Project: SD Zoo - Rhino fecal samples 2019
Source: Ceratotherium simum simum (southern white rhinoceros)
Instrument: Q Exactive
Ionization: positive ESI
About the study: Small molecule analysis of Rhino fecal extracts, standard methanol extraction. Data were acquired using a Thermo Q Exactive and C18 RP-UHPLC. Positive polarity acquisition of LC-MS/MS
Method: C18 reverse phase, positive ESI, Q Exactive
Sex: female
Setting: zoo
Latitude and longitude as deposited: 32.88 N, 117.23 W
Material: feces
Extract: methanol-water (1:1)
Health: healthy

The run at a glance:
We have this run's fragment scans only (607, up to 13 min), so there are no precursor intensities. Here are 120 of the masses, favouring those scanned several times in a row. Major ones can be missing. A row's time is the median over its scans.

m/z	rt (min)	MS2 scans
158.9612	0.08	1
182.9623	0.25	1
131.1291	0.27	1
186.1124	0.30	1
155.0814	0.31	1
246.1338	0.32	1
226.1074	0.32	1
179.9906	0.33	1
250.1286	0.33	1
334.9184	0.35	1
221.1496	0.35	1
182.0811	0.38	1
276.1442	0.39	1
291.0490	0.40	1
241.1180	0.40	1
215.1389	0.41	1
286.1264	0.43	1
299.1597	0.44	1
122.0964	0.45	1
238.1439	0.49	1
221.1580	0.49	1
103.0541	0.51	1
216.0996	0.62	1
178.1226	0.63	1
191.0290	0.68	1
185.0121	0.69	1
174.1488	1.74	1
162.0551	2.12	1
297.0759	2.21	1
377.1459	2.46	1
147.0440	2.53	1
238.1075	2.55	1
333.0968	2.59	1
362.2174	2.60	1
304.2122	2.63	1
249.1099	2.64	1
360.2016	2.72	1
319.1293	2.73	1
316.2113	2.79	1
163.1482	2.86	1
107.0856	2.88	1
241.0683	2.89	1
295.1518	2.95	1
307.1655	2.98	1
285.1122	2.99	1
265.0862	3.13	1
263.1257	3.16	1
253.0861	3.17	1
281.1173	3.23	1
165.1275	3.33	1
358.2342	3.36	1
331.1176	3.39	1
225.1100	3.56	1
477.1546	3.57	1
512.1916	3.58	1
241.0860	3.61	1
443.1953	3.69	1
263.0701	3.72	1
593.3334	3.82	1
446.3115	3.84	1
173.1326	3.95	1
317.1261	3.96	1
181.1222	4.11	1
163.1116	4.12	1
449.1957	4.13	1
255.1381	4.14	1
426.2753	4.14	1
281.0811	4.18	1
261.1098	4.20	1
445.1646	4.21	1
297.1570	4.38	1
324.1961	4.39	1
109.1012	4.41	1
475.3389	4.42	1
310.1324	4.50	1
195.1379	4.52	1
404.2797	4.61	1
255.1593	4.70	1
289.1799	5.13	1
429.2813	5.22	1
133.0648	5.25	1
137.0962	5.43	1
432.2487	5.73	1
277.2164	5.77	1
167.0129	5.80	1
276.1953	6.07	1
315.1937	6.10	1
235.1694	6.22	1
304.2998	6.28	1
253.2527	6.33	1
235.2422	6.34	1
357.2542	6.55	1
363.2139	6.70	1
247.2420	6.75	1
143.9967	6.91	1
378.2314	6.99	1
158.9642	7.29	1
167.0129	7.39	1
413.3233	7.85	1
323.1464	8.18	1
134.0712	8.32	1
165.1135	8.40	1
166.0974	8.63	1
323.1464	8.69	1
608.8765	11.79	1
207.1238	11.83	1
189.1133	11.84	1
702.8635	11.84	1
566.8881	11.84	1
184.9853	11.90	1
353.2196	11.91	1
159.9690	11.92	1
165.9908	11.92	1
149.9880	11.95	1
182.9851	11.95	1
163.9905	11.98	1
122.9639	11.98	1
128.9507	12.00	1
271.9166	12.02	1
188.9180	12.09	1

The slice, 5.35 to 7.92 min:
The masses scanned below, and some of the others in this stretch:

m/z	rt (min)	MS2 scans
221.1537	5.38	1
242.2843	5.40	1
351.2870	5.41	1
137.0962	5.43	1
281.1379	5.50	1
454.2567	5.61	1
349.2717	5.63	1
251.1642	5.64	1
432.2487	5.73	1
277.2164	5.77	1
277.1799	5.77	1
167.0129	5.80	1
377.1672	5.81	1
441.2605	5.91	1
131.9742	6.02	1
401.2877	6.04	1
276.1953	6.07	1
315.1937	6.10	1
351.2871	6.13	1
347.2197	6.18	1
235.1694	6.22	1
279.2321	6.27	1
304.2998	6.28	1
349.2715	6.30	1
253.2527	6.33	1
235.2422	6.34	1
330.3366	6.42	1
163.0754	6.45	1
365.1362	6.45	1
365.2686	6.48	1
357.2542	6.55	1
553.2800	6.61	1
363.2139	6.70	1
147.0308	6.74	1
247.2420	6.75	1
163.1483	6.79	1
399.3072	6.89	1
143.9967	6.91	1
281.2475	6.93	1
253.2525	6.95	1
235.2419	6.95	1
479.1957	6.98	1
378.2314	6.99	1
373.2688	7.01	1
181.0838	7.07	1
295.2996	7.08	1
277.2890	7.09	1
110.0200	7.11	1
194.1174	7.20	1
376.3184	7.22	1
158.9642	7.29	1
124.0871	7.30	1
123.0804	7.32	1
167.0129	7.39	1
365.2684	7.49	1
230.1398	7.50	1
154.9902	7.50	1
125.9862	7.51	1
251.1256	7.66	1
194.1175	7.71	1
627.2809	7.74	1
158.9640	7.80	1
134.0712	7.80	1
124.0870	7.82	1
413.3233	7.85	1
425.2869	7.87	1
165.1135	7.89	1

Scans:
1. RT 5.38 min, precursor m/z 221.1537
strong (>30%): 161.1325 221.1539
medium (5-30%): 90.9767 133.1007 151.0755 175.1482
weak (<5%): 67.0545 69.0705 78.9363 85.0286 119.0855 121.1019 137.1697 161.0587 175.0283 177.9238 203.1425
The ion is C14H21O2+. (p = 0.99).
Peaks:
- 67.0545 = C5H7+
- 69.0705 = C5H9+
- 85.0286 = C4H5O2+
- 119.0855 = C9H11+
- 121.1019 = C9H13+
- 133.1007 = C10H13+
- 151.0755 = C9H11O2+
- 161.1325 = C12H17+
- 175.1482 = C13H19+
- 203.1425 = C14H19O+
- 221.1539 = precursor

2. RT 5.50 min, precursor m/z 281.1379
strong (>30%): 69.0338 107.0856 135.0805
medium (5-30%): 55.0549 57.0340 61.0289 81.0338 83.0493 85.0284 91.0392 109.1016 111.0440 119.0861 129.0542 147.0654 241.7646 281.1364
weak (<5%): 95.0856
The ion is C15H21O5+. (p = 1.00).
Structure candidates for C15H22O6 [M+H-H2O]+, most likely first:
- Cc1ccc(C2OC(CO)C(O)C(C(O)CO)O2)cc1C 0.27
- Cc1ccc(C2OCC(O)C(C(O)C(O)CO)O2)cc1C 0.09
- Cc1ccc(C2OCC(O)C(C(O)C(O)CO)O2)c(C)c1 0.07
- other 0.57
Peaks:
- 55.0549 = C4H7+
- 57.0340 = C3H5O+
- 61.0289 = C2H5O2+
- 69.0338 = C4H5O+
- 81.0338 = C5H5O+
- 83.0493 = C5H7O+
- 85.0284 = C4H5O2+
- 91.0392 = C3H7O3+
- 95.0856 = C7H11+
- 107.0856 = C8H11+
- 109.1016 = C8H13+
- 111.0440 = C6H7O2+
- 119.0861 = C9H11+
- 129.0542 = C6H9O3+
- 135.0805 = C9H11O+
- 147.0654 = C6H11O4+
- 281.1364 = precursor

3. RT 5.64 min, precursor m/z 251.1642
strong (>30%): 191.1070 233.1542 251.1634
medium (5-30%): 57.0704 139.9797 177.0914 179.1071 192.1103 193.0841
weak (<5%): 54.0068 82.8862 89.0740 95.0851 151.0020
The ion is C15H23O3+. (p = 1.00).
Peaks:
- 57.0704 = C4H9+
- 95.0851 = C7H11+
- 177.0914 = C11H13O2+
- 179.1071 = C11H15O2+
- 191.1070 = C12H15O2+
- 233.1542 = C15H21O2+
- 251.1634 = precursor

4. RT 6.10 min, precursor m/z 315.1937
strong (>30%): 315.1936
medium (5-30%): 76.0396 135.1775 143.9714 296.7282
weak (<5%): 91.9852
Best ion formula, uncertain: C18H28NaO3+. This ion alone may not settle the call.

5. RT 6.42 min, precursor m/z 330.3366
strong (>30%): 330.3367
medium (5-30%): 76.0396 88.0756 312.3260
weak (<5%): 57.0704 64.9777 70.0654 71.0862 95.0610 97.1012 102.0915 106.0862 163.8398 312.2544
The ion is C20H44NO2+. (p = 1.00).
Peaks:
- 57.0704 = C4H9+
- 71.0862 = C5H11+
- 97.1012 = C7H13+
- 312.3260 = C20H42NO+
- 330.3367 = precursor

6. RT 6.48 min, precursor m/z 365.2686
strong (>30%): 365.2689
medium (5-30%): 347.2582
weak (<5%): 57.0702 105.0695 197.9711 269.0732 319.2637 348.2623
Likely formula C22H36O4 ([M+H]+, ion C22H37O4+). (p = 0.93).
Peaks:
- 57.0702 = C4H9+
- 105.0695 = C8H9+
- 319.2637 = C21H35O2+
- 347.2582 = C22H35O3+
- 365.2689 = precursor

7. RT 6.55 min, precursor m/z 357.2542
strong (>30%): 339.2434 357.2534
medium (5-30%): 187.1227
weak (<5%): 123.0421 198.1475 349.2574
The ion is C22H33N2O2+. (p = 0.92).
Peaks:
- 187.1227 = C12H15N2+
- 339.2434 = C22H31N2O+
- 357.2534 = precursor

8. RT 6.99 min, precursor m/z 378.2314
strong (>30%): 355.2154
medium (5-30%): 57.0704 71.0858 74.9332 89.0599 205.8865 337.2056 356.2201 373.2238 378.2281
Small ions: 89.0599 C4H9O2+, 71.0858 C5H11+, 57.0704 C4H9+. Possible markers: 89.0599 (polyethylene glycol unit).

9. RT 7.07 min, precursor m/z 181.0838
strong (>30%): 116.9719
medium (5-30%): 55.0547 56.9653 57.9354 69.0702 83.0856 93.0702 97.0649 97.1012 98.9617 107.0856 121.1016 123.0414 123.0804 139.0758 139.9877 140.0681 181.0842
Best ion formula, uncertain: C8H14NaO3+. This spectrum alone may not be enough to confirm it. Some main peaks are unassigned, so the spectrum may be mixed.

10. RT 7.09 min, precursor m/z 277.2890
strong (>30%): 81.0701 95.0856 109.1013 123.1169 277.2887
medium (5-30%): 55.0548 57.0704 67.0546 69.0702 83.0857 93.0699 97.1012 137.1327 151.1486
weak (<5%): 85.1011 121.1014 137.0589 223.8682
The ion is C20H37+. (p = 1.00).
Structure candidates for C20H38O [M+H-H2O]+, most likely first:
- 3,11,15-trimethyl-7-methylidenehexadec-2-en-1-ol, C=C(CCCC(C)=CCO)CCCC(C)CCCC(C)C 0.07
- 3,7,11,15-tetramethylhexadec-1-yn-3-ol, C#CC(C)(O)CCCC(C)CCCC(C)CCCC(C)C 0.04
- 2,6,11,15-tetramethylhexadeca-2,6-dien-8-ol, CC(C)=CCCC(C)=CC(O)CCC(C)CCCC(C)C 0.04
- other 0.85
Peaks:
- 55.0548 = C4H7+
- 57.0704 = C4H9+
- 67.0546 = C5H7+
- 69.0702 = C5H9+
- 81.0701 = C6H9+
- 83.0857 = C6H11+
- 85.1011 = C6H13+
- 93.0699 = C7H9+
- 95.0856 = C7H11+
- 97.1012 = C7H13+
- 109.1013 = C8H13+
- 121.1014 = C9H13+
- 123.1169 = C9H15+
- 137.1327 = C10H17+
- 151.1486 = C11H19+
- 277.2887 = precursor

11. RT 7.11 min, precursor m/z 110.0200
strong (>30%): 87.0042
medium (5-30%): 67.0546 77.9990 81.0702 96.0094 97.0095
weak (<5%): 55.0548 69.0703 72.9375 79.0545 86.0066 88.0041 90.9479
No annotation.

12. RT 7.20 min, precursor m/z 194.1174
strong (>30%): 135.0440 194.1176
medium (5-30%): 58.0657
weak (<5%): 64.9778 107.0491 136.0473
Tentatively (4-carboxyphenyl)methyl-trimethylazanium, C[N+](C)(C)Cc1ccc(C(=O)O)cc1 (C11H16NO2, [M]+). (p = 0.58).
Structure candidates for C11H16NO2 [M]+, most likely first:
- (4-carboxyphenyl)methyl-trimethylazanium, C[N+](C)(C)Cc1ccc(C(=O)O)cc1 0.58
- (3-carboxyphenyl)methyl-trimethylazanium, C[N+](C)(C)Cc1cccc(C(=O)O)c1 0.06
- other 0.36
Peaks:
- 58.0657 = C3H8N+
- 135.0440 = C8H7O2+
- 194.1176 = precursor

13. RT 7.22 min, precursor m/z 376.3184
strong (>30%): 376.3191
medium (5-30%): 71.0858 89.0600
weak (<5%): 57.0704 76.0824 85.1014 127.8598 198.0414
Small ions: 89.0600 C4H9O2+, 85.1014 C6H13+, 71.0858 C5H11+, 57.0704 C4H9+. Possible markers: 89.0600 (polyethylene glycol unit).

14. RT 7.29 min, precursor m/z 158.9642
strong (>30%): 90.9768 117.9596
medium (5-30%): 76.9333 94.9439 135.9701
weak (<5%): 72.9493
Reads as salt cluster ion. (p = 0.80)

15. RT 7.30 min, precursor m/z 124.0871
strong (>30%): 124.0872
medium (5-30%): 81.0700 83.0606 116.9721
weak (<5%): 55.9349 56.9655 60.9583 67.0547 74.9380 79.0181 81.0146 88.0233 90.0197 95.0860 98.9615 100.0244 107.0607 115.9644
The ion is C6H10N3+.

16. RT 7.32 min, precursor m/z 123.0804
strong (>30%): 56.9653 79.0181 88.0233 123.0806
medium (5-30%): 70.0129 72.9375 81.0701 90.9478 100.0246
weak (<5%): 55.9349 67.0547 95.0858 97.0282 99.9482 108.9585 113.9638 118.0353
Likely formula C8H10O ([M+H]+, ion C8H11O+).

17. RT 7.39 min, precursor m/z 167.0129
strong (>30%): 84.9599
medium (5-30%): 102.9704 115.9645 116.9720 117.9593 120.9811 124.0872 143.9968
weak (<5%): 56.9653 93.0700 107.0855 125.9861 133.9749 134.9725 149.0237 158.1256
Reads as inorganic or metal-containing ion. (p = 0.80)

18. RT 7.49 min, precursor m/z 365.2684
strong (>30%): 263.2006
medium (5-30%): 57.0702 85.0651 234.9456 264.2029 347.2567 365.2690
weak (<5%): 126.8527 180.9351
Likely formula C22H36O4 ([M+H]+, ion C22H37O4+). (p = 0.75).
Peaks:
- 57.0702 = C4H9+
- 85.0651 = C5H9O+
- 263.2006 = C17H27O2+
- 365.2690 = precursor

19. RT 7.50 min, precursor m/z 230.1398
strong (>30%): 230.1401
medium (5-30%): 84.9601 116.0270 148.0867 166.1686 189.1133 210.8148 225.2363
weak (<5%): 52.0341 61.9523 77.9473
The ion is C12H16N5+. This scan alone may not settle the call.

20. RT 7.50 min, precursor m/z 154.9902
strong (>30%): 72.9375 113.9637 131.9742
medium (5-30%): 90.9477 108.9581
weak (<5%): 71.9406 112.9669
Reads as inorganic or metal-containing ion. (p = 0.80)

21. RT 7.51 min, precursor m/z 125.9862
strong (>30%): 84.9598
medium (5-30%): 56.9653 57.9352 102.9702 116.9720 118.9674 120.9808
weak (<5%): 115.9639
Reads as inorganic or metal-containing ion. (p = 0.80)

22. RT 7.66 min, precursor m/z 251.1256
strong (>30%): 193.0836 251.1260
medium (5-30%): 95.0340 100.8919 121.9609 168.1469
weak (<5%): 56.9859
Best ion formula, uncertain: C12H20NaO4+. (p = 0.85).
Peaks:
- 95.0340 = C2H7O4+
- 193.0836 = C9H14NaO3+
- 251.1260 = precursor

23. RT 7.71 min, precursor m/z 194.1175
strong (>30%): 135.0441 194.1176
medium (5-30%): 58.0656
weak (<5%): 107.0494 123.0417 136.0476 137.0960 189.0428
Tentatively (4-carboxyphenyl)methyl-trimethylazanium, C[N+](C)(C)Cc1ccc(C(=O)O)cc1 (C11H16NO2, [M]+). (p = 0.58).
Structure candidates for C11H16NO2 [M]+, most likely first:
- (4-carboxyphenyl)methyl-trimethylazanium, C[N+](C)(C)Cc1ccc(C(=O)O)cc1 0.58
- (3-carboxyphenyl)methyl-trimethylazanium, C[N+](C)(C)Cc1cccc(C(=O)O)c1 0.06
- other 0.36
Peaks:
- 58.0656 = C3H8N+
- 135.0441 = C8H7O2+
- 194.1176 = precursor

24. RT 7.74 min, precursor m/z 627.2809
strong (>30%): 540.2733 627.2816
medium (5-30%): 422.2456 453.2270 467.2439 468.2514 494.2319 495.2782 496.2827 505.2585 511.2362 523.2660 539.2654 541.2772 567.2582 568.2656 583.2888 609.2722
Best ion formula, uncertain: C35H39N4O7+. (p = 0.65).
Structure candidates for C35H38N4O7 [M+H]+, most likely first:
- CCC1c2cc3[nH]c4c(c3C)C(=O)C(O)(C(=O)OC)c4c3nc(cc4[nH]c(cc(n2)C1C)c(C(C)=O)c4C)C(C)C3CCC(=O)O 0.11
- other 0.89
Peaks:
- 453.2270 = C27H33O6+
- 494.2319 = C32H32NO4+
- 495.2782 = C33H37NO3+•
- 496.2827 = C31H36N4O2+•
- 539.2654 = C32H35N4O4+
- 609.2722 = C35H37N4O6+
- 627.2816 = precursor

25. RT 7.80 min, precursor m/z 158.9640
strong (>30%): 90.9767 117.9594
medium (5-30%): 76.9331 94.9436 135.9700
Reads as salt cluster ion. (p = 0.80)

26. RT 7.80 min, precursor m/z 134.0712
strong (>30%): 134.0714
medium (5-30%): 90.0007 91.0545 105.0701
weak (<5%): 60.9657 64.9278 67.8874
Best ion formula, uncertain: C7H8N3+. This scan alone may not settle the call.

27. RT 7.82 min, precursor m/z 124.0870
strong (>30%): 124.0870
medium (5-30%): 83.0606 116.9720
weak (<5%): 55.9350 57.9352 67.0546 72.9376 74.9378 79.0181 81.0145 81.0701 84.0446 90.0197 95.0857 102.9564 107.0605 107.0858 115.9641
The ion is C6H10N3+.

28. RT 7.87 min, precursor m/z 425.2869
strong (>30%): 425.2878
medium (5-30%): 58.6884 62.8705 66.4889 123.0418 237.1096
The ion is C22H42NaO6+. This scan alone may not settle the call. (p = 0.94).
Structure candidates for C22H42O6 [M+Na]+, most likely first:
- Span 40, CCCCCCCCCCCCCCCC(=O)OCC(O)C1OCC(O)C1O 0.24
- other 0.76
Peaks:
- 123.0418 = C5H8NaO2+
- 237.1096 = C11H18NaO4+
- 425.2878 = precursor

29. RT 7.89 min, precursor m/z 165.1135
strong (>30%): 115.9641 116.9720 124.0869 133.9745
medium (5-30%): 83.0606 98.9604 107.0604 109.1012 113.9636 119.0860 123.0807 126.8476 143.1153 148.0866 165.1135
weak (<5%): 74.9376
Best ion formula, uncertain: C8H13N4+. Some main peaks are unassigned, so the spectrum may be mixed.

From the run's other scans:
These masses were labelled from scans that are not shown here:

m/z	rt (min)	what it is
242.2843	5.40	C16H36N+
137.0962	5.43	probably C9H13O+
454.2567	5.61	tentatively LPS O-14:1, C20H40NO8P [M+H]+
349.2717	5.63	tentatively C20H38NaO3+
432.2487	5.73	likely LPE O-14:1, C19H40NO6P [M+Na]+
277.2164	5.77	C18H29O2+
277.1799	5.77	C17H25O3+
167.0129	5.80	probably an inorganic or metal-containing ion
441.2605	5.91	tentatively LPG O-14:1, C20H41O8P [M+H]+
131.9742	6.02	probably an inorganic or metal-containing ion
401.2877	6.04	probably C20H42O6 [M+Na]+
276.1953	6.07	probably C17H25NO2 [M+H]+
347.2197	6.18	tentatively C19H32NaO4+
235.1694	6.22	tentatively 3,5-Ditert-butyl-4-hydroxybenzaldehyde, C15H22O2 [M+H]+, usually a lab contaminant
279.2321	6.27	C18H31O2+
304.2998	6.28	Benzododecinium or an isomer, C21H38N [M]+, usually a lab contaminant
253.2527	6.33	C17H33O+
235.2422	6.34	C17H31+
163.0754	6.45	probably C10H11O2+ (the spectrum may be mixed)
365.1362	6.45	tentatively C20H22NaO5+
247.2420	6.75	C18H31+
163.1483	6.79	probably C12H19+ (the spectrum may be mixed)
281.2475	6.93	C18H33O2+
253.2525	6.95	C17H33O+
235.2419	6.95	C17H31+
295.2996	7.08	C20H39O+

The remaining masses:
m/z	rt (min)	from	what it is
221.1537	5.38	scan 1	C14H21O2+
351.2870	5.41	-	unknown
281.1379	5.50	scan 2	C15H21O5+
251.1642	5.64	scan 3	C15H23O3+
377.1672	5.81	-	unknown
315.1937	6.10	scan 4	tentatively C18H28NaO3+
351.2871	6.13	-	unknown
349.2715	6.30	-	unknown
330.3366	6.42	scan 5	C20H44NO2+
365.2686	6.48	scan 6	probably C22H36O4 [M+H]+
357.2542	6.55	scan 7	C22H33N2O2+
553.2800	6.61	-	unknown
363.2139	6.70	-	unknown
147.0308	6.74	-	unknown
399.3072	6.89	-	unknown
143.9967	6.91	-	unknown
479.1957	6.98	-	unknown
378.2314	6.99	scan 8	unknown
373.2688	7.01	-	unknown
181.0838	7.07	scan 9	tentatively C8H14NaO3+ (the spectrum may be mixed)
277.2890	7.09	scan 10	C20H37+
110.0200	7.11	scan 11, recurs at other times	unknown (perhaps background, or a peak's tail)
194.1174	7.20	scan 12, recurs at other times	tentatively (4-carboxyphenyl)methyl-trimethylazanium, C11H16NO2 [M]+, usually a lab contaminant (perhaps background, or a peak's tail)
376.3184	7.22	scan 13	unknown
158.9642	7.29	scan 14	probably a salt cluster ion
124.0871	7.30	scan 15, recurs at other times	probably C6H10N3+ (perhaps background, or a peak's tail)
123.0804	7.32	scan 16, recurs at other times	probably C8H10O [M+H]+ (perhaps background, or a peak's tail)
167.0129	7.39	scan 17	probably an inorganic or metal-containing ion
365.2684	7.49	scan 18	probably C22H36O4 [M+H]+
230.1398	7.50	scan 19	probably C12H16N5+
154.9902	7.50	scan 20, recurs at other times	probably an inorganic or metal-containing ion (perhaps background, or a peak's tail)
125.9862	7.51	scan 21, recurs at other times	probably an inorganic or metal-containing ion (perhaps background, or a peak's tail)
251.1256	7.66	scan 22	tentatively C12H20NaO4+
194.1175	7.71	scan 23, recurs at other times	tentatively (4-carboxyphenyl)methyl-trimethylazanium, C11H16NO2 [M]+, usually a lab contaminant (perhaps background, or a peak's tail)
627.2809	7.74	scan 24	tentatively C35H39N4O7+
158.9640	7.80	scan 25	probably a salt cluster ion
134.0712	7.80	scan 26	tentatively C7H8N3+
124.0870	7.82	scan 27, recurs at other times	probably C6H10N3+ (perhaps background, or a peak's tail)
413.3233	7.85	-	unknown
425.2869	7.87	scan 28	probably C22H42NaO6+
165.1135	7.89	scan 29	tentatively C8H13N4+ (the spectrum may be mixed)